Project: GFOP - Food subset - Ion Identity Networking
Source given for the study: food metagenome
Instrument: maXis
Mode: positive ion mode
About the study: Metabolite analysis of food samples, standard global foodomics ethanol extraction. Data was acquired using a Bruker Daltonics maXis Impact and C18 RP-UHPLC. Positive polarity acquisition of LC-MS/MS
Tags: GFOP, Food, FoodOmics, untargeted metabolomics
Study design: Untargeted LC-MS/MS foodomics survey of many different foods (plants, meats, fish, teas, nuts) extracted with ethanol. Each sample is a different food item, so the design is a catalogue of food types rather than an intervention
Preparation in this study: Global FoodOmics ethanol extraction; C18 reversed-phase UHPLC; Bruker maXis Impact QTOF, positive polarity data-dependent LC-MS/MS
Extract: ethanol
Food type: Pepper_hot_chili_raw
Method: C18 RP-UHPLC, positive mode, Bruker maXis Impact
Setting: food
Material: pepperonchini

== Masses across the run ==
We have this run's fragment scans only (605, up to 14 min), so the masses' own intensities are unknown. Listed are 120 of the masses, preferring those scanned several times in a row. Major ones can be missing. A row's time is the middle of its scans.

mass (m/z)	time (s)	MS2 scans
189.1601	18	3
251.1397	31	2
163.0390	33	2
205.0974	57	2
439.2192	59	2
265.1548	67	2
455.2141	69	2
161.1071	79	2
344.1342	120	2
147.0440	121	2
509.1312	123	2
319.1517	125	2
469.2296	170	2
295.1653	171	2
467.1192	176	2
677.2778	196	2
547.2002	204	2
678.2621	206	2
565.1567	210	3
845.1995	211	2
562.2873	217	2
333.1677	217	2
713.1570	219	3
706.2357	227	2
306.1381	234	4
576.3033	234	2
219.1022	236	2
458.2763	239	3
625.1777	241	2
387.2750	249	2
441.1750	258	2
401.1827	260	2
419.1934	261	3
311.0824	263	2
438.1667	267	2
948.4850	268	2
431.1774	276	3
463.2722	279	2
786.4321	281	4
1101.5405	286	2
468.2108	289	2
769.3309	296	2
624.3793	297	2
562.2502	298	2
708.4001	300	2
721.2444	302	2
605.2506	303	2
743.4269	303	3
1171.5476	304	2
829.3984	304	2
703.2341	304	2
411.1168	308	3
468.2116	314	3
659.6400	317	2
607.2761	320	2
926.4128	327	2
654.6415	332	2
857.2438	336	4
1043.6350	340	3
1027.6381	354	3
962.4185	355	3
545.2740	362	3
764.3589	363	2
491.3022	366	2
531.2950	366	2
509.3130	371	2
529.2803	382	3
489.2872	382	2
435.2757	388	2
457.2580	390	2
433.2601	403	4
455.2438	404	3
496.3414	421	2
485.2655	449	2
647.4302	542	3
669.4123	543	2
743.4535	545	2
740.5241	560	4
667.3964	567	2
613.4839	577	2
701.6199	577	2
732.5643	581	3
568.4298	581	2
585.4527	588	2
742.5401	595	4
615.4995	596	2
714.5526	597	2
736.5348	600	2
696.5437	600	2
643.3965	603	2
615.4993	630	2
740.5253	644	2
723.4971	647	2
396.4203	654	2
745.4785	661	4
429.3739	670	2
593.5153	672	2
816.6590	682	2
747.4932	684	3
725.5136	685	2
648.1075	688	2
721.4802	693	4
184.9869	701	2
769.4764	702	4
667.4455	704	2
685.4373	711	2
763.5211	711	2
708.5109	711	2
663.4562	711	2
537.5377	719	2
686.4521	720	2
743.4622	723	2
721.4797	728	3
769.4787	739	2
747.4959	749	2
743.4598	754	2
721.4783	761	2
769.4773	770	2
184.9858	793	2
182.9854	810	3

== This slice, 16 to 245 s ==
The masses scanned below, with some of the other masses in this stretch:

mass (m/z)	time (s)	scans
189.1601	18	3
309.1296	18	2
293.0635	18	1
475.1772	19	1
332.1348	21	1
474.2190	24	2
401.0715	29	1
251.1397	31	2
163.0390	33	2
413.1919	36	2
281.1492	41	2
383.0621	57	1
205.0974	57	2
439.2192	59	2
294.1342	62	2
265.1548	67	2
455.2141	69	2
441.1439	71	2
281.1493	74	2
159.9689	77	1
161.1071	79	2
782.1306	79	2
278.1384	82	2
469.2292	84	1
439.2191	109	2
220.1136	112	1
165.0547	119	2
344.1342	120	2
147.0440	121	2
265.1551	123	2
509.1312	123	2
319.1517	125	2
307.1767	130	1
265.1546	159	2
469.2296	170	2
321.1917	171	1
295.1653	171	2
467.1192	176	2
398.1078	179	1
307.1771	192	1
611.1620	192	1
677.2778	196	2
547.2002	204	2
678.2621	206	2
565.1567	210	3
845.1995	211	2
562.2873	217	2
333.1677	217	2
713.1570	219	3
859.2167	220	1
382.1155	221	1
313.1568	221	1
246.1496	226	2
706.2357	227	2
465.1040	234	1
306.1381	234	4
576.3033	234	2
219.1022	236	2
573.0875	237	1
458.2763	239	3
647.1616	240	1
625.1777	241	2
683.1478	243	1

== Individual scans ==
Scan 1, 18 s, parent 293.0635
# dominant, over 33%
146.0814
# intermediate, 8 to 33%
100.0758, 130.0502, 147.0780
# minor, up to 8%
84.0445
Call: Fragments with one fitting formula: 146.0814 C6H12NO3+, 130.0502 C5H8NO3+. Formula: undetermined. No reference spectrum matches.

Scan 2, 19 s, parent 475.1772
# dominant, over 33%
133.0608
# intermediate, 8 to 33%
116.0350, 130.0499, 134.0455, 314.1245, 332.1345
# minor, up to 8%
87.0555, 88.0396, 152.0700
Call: Fragments with one fitting formula: 130.0499 C5H8NO3+, 116.0350 C4H6NO3+, 87.0555 C3H7N2O+. Formula candidates: C16H31N2O14+ 0.22. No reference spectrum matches.

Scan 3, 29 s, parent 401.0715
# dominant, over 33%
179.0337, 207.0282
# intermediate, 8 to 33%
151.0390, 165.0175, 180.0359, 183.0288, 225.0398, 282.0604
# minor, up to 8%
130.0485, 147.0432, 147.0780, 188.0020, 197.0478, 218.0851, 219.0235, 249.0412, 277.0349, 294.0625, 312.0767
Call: Best ion formula, uncertain: C16H17O12+.
Peak assignments:
277.0349 C13H9O7+ (C3H8O5 lost)
225.0398 C10H9O6+ (C6H8O6 lost)
207.0282 C10H7O5+ (C6H10O7 lost)
183.0288 C8H7O5+
179.0337 C9H7O4+
165.0175 C8H5O4+
151.0390 C8H7O3+
147.0432 C9H7O2+

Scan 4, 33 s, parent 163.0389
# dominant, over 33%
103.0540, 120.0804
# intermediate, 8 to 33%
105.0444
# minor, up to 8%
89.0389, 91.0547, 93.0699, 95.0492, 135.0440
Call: Fragments with one fitting formula: 105.0444 C6H5N2+, 103.0540 C8H7+, 89.0389 C7H5+. Formula: undetermined. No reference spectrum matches.

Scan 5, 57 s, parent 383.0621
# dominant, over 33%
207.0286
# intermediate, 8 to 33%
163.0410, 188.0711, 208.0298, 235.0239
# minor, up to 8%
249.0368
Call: Likely formula C16H14O11 ([M+H]+, ion C16H15O11+).
Peak assignments:
235.0239 C11H7O6+ (C5H8O5 lost)
207.0286 C10H7O5+ (C6H8O6 lost)

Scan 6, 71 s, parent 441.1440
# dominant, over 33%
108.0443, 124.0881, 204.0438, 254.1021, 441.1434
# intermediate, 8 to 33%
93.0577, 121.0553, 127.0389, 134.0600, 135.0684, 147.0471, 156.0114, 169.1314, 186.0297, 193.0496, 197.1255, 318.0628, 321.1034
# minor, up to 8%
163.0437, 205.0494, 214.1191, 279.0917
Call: [M+H]+ of C18H24N4O7S, probably Cc1cc(C)nc(NS(=O)(=O)c2ccc(NC3OC(CO)C(O)C(O)C3O)cc2)n1. Class: Benzene and substituted derivatives.
Possible structures for C18H24N4O7S [M+H]+ (probability):
Cc1cc(C)nc(NS(=O)(=O)c2ccc(NC3OC(CO)C(O)C(O)C3O)cc2)n1, p=0.71
other, p=0.29
Peak assignments:
441.1434 precursor
279.0917 C12H15N4O2S+ (C6H10O5 lost)
254.1021 C12H16NO5+ (C6H9N3O2S lost)
214.1191 C9H16N3O3+
197.1255 C5H17N4O4+
193.0496 C10H9O4+
156.0114 C6H6NO2S+
147.0471 C6H11O2S+
134.0600 C8H8NO+
127.0389 C6H7O3+
108.0443 C6H6NO+
93.0577 C6H7N+•

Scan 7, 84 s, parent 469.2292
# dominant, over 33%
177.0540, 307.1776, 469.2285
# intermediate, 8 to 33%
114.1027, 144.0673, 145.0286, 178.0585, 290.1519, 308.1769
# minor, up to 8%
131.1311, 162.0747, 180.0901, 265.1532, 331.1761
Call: Likely formula C21H32N4O8 ([M+H]+, ion C21H33N4O8+).
Peak assignments:
469.2285 precursor
308.1769 C19H22N3O+
307.1776 C15H23N4O3+ (C6H10O5 lost)
265.1532 C14H21N2O3+
177.0540 C10H9O3+
145.0286 C9H5O2+
114.1027 C5H12N3+

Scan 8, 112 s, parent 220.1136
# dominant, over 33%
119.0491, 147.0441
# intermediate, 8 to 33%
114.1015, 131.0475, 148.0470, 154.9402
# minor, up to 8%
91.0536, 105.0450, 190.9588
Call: Fragments with one fitting formula: 91.0536 C7H7+. Formula: undetermined. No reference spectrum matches.

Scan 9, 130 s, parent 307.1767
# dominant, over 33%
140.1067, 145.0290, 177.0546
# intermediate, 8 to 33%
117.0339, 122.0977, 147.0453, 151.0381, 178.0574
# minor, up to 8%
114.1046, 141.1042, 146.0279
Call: Tentatively Feruloyl agmatine, COc1cc(C=CC(=O)NCCCCNC(=N)N)ccc1O or a related isomer (C15H22N4O3, [M+H]+). Class: Cinnamic acids and derivatives.
Possible structures for C15H22N4O3 [M+H]+ (probability):
Feruloyl agmatine, COc1cc(C=CC(=O)NCCCCNC(=N)N)ccc1O, p=0.46
COc1cc(C=CC(=O)NC(N)=NCCCCN)ccc1O, p=0.03
other, p=0.51
Peak assignments:
177.0546 C10H9O3+ (C5H14N4 lost)
151.0381 C8H7O3+ (C7H16N4 lost)
145.0290 C9H5O2+ (C6H18N4O lost)
140.1067 C8H14NO+ (C7H9N3O2 lost)
117.0339 C8H5O+ (C7H18N4O2 lost)

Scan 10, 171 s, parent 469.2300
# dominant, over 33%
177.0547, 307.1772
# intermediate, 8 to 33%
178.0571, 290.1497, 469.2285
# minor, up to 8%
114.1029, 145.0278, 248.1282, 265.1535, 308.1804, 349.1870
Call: Likely formula C21H32N4O8 ([M+H]+, ion C21H33N4O8+).
Peak assignments:
469.2285 precursor
307.1772 C15H23N4O3+ (C6H10O5 lost)
290.1497 C15H20N3O3+ (C6H13NO5 lost)
265.1535 C14H21N2O3+
248.1282 C14H18NO3+
177.0547 C10H9O3+
145.0278 C9H5O2+
114.1029 C5H12N3+

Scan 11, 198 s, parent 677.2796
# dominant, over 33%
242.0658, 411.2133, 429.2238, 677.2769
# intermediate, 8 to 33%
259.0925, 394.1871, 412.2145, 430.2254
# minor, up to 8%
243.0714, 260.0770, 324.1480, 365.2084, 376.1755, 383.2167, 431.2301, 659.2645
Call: Best formula C30H45NO11S2 as [M+NH4]+; not identified further.
Peak assignments:
677.2769 precursor
659.2645 C30H47N2O10S2+ (H2O lost)
324.1480 C13H26NO6S+

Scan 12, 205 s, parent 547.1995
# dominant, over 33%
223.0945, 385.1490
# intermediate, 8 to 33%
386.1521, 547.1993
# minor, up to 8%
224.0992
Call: Likely formula C22H36O14 ([M+Na]+, ion C22H36NaO14+).
Peak assignments:
547.1993 precursor
223.0945 C10H16NaO4+

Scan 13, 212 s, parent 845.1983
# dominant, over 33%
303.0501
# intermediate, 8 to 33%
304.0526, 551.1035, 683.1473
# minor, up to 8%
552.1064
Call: Likely formula C35H40O24 ([M+H]+, ion C35H41O24+).
Peak assignments:
683.1473 C29H31O19+ (C6H10O5 lost)
551.1035 C24H23O15+
303.0501 C15H11O7+

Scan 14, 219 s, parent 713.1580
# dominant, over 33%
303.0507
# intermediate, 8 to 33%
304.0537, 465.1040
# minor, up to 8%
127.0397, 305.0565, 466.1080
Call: Tentatively O=C(O)CC(=O)OCC1OC(Oc2c(-c3ccc(OC4OC(CO)C(O)C(O)C4O)c(O)c3)oc3cc(O)cc(O)c3c2=O)C(O)C(O)C1O or a related isomer (C30H32O20, [M+H]+).
Possible structures for C30H32O20 [M+H]+ (probability):
O=C(O)CC(=O)OCC1OC(Oc2c(-c3ccc(OC4OC(CO)C(O)C(O)C4O)c(O)c3)oc3cc(O)cc(O)c3c2=O)C(O)C(O)C1O, p=0.13
other, p=0.87
Peak assignments:
465.1040 C21H21O12+
303.0507 C15H11O7+
127.0397 C6H7O3+

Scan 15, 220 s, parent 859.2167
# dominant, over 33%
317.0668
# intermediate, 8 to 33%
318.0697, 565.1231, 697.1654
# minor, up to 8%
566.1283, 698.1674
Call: Likely formula C36H42O24 ([M+H]+, ion C36H43O24+).
Peak assignments:
565.1231 C18H29O20+
317.0668 C16H13O7+

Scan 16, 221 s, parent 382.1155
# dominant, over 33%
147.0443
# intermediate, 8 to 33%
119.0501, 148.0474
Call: Best ion formula, uncertain: C17H20NO9+.
Peak assignments:
147.0443 C9H7O2+
119.0501 C8H7O+

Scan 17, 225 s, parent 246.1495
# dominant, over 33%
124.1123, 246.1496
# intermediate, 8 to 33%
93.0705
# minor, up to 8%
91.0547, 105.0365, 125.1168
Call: [M+H]+ of C15H19NO2; best candidate, uncertain: 3beta-Benzoyloxytropane, CN1C2CCC1CC(OC(=O)c1ccccc1)C2.
Possible structures for C15H19NO2 [M+H]+ (probability):
3beta-Benzoyloxytropane, CN1C2CCC1CC(OC(=O)c1ccccc1)C2, p=0.65
other, p=0.35
Peak assignments:
246.1496 precursor
124.1123 C8H14N+ (C7H6O2 lost)
93.0705 C7H9+ (C8H11NO2 lost)
91.0547 C7H7+ (C8H13NO2 lost)

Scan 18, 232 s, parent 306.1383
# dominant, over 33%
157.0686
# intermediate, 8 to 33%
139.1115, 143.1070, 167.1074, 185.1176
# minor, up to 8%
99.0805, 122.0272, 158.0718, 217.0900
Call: Ion formula C13H24NO5S+; adduct and structure open. Class: Carboxylic acids and derivatives.
Peak assignments:
217.0900 C10H17O3S+ (C3H7NO2 lost)
185.1176 C10H17O3+ (C3H7NO2S lost)
167.1074 C10H15O2+ (C3H9NO3S lost)
157.0686 C8H13OS+ (C5H11NO4 lost)
143.1070 C8H15O2+ (C5H9NO3S lost)
139.1115 C9H15O+ (C4H9NO4S lost)
122.0272 C3H8NO2S+ (C10H16O3 lost)
99.0805 C6H11O+

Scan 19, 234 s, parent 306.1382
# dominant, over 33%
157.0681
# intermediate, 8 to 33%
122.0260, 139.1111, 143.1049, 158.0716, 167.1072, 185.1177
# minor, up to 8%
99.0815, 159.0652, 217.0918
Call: Ion formula C13H24NO5S+; adduct and structure open.
Peak assignments:
185.1177 C10H17O3+ (C3H7NO2S lost)
167.1072 C10H15O2+ (C3H9NO3S lost)
159.0652 C7H11O4+ (C6H13NOS lost)
157.0681 C8H13OS+ (C5H11NO4 lost)
139.1111 C9H15O+ (C4H9NO4S lost)

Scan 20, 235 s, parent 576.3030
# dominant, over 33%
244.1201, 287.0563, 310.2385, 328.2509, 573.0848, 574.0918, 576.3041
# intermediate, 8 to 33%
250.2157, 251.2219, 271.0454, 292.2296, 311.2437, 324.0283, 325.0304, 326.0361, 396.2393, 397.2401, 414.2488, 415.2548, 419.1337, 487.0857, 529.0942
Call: Neutral losses: C6H10O5 to 414.2488, C6H12O6 to 396.2393. Formula: undetermined. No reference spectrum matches.

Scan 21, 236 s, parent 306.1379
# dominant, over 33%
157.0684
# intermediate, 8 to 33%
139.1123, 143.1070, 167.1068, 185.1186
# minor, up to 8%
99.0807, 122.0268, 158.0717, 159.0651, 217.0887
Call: Ion formula C13H24NO5S+; adduct and structure open. Class: Carboxylic acids and derivatives.
Peak assignments:
217.0887 C10H17O3S+ (C3H7NO2 lost)
167.1068 C10H15O2+ (C3H9NO3S lost)
159.0651 C7H11O4+ (C6H13NOS lost)
157.0684 C8H13OS+ (C5H11NO4 lost)
143.1070 C8H15O2+ (C5H9NO3S lost)
139.1123 C9H15O+ (C4H9NO4S lost)
122.0268 C3H8NO2S+ (C10H16O3 lost)
99.0807 C6H11O+

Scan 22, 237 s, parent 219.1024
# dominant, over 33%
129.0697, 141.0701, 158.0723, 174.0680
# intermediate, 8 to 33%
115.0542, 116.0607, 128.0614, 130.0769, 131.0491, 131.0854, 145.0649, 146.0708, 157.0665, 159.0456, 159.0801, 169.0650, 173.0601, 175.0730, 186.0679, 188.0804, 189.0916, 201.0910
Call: Ion formula C13H15O3+; adduct and structure open.
Peak assignments:
201.0910 C13H13O2+ (H2O lost)
189.0916 C12H13O2+ (CH2O lost)
186.0679 C12H10O2+•
174.0680 C11H10O2+•
173.0601 C11H9O2+ (C2H6O lost)
169.0650 C12H9O+
159.0801 C11H11O+ (C2H4O2 lost)
158.0723 C11H10O+•
145.0649 C10H9O+ (C3H6O2 lost)
141.0701 C11H9+ (C2H6O3 lost)
131.0854 C10H11+ (C3H4O3 lost)
131.0491 C9H7O+ (C4H8O2 lost)
130.0769 C10H10+•
129.0697 C10H9+ (C3H6O3 lost)
128.0614 C10H8+•
115.0542 C9H7+ (C4H8O3 lost)

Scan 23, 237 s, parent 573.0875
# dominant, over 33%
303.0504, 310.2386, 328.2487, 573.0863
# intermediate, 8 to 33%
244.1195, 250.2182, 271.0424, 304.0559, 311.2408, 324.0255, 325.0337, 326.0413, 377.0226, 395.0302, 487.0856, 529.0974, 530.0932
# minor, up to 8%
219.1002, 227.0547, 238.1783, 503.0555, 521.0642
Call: Best ion formula, uncertain: C24H22NaO15+.

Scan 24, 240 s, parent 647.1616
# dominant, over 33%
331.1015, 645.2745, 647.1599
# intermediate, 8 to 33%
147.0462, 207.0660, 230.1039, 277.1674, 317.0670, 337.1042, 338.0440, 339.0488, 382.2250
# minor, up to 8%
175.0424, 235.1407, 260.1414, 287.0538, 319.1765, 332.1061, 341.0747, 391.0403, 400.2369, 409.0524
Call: Tentatively COc1c(-c2ccc(O)c(O)c2)oc2cc(OC3OC(COC4OC(C)C(O)C(O)C4O)C(O)C(O)C3O)cc(O)c2c1=O or a related isomer (C28H32O16, [M+Na]+). Class: Flavonoids. A better scan would help confirm this.
Peak assignments:
647.1599 precursor
409.0524 C19H14NaO9+
391.0403 C19H12NaO8+
337.1042 C18H18NaO5+
317.0670 C16H13O7+
260.1414 C16H20O3+•
207.0660 C11H11O4+

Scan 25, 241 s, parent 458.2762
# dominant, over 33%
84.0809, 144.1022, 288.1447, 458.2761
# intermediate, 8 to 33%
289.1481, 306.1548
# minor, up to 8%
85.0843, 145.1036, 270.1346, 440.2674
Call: Fragments with one fitting formula: 144.1022 C7H14NO2+, 84.0809 C5H10N+. Possible markers: 84.0809 (lysine or pipecolate immonium). Formula: undetermined. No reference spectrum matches.

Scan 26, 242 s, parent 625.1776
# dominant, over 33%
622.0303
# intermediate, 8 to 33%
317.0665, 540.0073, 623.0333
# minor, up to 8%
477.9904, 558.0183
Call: Comes out with scan 24, and together they fit one molecule, C28H32O16, as [M+Na]+ there and [M+H]+ here. So this ion is probably C28H33O16+.

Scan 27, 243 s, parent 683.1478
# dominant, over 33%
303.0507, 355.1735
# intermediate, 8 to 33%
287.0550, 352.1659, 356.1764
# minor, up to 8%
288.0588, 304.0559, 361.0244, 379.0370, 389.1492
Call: Best ion formula, uncertain: C29H31O19+.

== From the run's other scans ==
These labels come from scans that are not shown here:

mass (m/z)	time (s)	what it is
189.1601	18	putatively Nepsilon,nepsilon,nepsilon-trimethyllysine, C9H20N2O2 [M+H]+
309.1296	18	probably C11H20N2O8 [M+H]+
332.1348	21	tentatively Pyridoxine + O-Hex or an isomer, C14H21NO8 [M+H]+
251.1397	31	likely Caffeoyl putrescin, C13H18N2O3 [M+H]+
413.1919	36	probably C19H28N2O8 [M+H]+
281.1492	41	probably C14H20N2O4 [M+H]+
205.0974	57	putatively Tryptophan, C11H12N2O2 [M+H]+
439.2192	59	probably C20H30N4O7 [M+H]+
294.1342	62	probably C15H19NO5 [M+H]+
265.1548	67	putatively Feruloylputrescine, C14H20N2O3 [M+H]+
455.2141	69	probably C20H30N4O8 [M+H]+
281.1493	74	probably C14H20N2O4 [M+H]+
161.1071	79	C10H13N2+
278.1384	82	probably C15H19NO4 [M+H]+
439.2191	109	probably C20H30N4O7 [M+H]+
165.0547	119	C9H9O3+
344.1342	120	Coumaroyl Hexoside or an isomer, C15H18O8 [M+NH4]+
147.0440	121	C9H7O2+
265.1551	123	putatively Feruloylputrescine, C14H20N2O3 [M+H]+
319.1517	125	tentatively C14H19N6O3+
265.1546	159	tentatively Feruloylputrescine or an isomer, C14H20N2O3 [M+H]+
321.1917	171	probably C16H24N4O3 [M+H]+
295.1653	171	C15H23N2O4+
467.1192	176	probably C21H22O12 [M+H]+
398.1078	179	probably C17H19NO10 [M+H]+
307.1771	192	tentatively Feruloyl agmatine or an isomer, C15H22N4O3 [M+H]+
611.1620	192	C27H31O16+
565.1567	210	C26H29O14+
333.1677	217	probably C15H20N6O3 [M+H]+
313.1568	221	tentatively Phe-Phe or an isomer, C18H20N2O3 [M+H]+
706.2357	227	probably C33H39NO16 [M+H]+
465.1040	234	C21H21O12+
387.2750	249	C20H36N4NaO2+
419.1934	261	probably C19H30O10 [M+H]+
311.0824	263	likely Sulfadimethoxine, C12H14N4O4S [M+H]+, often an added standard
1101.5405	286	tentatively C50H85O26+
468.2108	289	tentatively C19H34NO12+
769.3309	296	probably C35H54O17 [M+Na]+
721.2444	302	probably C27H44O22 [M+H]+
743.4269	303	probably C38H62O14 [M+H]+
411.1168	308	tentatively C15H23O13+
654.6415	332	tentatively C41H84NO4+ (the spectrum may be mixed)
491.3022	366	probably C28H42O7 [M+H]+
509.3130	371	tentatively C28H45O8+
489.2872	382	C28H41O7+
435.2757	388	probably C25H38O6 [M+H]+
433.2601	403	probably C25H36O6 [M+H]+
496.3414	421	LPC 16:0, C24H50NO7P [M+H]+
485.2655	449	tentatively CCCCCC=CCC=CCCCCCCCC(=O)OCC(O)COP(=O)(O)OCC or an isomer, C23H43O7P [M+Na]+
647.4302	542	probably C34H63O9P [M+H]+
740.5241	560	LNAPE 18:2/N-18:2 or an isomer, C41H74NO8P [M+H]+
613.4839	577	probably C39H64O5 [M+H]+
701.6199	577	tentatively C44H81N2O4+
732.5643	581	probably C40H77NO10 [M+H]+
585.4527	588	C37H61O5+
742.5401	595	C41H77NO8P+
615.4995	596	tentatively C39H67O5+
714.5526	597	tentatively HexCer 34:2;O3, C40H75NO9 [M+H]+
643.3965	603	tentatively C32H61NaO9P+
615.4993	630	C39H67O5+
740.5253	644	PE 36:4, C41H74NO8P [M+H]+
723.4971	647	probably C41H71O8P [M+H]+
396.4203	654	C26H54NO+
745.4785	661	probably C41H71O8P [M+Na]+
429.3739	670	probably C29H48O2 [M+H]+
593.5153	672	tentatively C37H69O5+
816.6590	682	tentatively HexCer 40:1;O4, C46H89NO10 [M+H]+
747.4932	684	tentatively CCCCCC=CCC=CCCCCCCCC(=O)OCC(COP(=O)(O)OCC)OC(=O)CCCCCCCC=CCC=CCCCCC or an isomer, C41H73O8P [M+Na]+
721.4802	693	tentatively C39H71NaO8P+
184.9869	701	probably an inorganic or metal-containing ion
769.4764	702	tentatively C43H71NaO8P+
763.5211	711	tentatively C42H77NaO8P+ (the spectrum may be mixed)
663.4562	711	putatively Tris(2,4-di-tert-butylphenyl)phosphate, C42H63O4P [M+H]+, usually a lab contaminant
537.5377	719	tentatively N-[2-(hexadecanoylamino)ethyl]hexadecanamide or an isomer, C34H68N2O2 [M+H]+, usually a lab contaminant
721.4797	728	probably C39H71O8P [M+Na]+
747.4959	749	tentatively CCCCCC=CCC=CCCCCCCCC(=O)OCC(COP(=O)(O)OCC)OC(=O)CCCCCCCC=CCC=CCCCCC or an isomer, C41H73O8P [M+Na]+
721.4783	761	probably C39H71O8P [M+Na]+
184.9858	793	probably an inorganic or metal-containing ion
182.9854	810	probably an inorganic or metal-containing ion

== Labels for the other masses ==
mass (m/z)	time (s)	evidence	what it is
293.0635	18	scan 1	unassigned
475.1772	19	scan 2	unassigned
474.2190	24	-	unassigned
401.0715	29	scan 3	tentatively C16H17O12+
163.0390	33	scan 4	unassigned
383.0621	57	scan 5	probably C16H14O11 [M+H]+
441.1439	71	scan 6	likely Cc1cc(C)nc(NS(=O)(=O)c2ccc(NC3OC(CO)C(O)C(O)C3O)cc2)n1, C18H24N4O7S [M+H]+
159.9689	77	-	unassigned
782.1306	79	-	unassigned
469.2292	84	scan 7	probably C21H32N4O8 [M+H]+
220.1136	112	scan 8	unassigned
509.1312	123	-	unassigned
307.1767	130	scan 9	tentatively Feruloyl agmatine or an isomer, C15H22N4O3 [M+H]+
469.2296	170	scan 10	probably C21H32N4O8 [M+H]+
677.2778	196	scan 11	probably C30H45NO11S2 [M+NH4]+
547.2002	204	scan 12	probably C22H36O14 [M+Na]+
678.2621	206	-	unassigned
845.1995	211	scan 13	probably C35H40O24 [M+H]+
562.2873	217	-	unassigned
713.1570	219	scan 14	tentatively O=C(O)CC(=O)OCC1OC(Oc2c(-c3ccc(OC4OC(CO)C(O)C(O)C4O)c(O)c3)oc3cc(O)cc(O)c3c2=O)C(O)C(O)C1O or an isomer, C30H32O20 [M+H]+
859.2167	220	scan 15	probably C36H42O24 [M+H]+
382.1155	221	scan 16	tentatively C17H20NO9+
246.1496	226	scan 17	tentatively 3beta-Benzoyloxytropane, C15H19NO2 [M+H]+
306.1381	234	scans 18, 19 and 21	C13H24NO5S+
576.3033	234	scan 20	unassigned
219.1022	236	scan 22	C13H15O3+
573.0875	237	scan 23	tentatively C24H22NaO15+
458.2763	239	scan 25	unassigned
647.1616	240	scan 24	tentatively COc1c(-c2ccc(O)c(O)c2)oc2cc(OC3OC(COC4OC(C)C(O)C(O)C4O)C(O)C(O)C3O)cc(O)c2c1=O or an isomer, C28H32O16 [M+Na]+
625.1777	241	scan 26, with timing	probably [M+H]+ of the molecule that gives 647.1616 (C28H32O16)
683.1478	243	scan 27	tentatively C29H31O19+
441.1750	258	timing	probably [M+Na]+ of the molecule that gives 419.1934 (C19H30O10)
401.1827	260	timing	probably [M+H-H2O]+ of the molecule that gives 419.1934 (C19H30O10)
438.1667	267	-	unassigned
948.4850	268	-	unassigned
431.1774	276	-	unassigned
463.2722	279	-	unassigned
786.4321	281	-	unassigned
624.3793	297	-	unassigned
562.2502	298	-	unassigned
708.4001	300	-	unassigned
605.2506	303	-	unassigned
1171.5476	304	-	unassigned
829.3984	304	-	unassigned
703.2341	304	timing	probably [M+H-H2O]+ of the molecule that gives 721.2444 (C27H44O22)
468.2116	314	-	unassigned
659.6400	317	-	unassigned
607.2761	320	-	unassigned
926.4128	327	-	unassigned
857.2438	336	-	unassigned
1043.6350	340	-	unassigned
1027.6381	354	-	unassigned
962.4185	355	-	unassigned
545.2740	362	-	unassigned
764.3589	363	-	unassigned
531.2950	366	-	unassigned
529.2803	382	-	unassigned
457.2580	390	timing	probably [M+Na]+ of the molecule that gives 435.2757 (C25H38O6)
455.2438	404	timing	probably [M+Na]+ of the molecule that gives 433.2601 (C25H36O6)
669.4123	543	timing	probably [M+Na]+ of the molecule that gives 647.4302 (C34H63O9P)
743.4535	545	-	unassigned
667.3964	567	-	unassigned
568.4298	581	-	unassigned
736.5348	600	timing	probably [M+Na]+ of the molecule that gives 714.5526 (tentatively HexCer 34:2;O3)
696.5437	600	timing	probably [M+H-H2O]+ of the molecule that gives 714.5526 (tentatively HexCer 34:2;O3)
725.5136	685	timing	probably [M+H]+ of the molecule that gives 747.4932 (C41H73O8P)
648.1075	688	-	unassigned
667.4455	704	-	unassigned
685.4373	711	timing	probably [M+Na]+ of the molecule that gives 663.4562 (putatively Tris(2,4-di-tert-butylphenyl)phosphate), usually a lab contaminant
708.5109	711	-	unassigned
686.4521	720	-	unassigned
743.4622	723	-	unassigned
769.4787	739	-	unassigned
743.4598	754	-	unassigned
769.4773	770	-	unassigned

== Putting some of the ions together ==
- At 240 s, 2 masses probably come from one molecule, tentatively COc1c(-c2ccc(O)c(O)c2)oc2cc(OC3OC(COC4OC(C)C(O)C(O)C4O)C(O)C(O)C3O)cc(O)c2c1=O or an isomer (C28H32O16): 647.1616 [M+Na]+ and 625.1777 [M+H]+.
- At 261 s, 3 masses probably come from one molecule, C19H30O10: 419.1934 [M+H]+, 441.1750 [M+Na]+ and 401.1827 [M+H-H2O]+.
- At 302 s, 2 masses probably come from one molecule, C27H44O22: 721.2444 [M+H]+ and 703.2341 [M+H-H2O]+.
- At 388 s, 2 masses probably come from one molecule, C25H38O6: 435.2757 [M+H]+ and 457.2580 [M+Na]+.
- At 403 s, 2 masses probably come from one molecule, C25H36O6: 433.2601 [M+H]+ and 455.2438 [M+Na]+.
- At 542 s, 2 masses probably come from one molecule, C34H63O9P: 647.4302 [M+H]+ and 669.4123 [M+Na]+.
- At 597 s, 3 masses probably come from one molecule, tentatively HexCer 34:2;O3 (C40H75NO9): 714.5526 [M+H]+, 736.5348 [M+Na]+ and 696.5437 [M+H-H2O]+.
- At 684 s, 2 masses probably come from one molecule, tentatively CCCCCC=CCC=CCCCCCCCC(=O)OCC(COP(=O)(O)OCC)OC(=O)CCCCCCCC=CCC=CCCCCC or an isomer (C41H73O8P): 747.4932 [M+Na]+ and 725.5136 [M+H]+.
- At 711 s, 2 masses probably come from one molecule, putatively Tris(2,4-di-tert-butylphenyl)phosphate (C42H63O4P), usually a lab contaminant: 663.4562 [M+H]+ and 685.4373 [M+Na]+.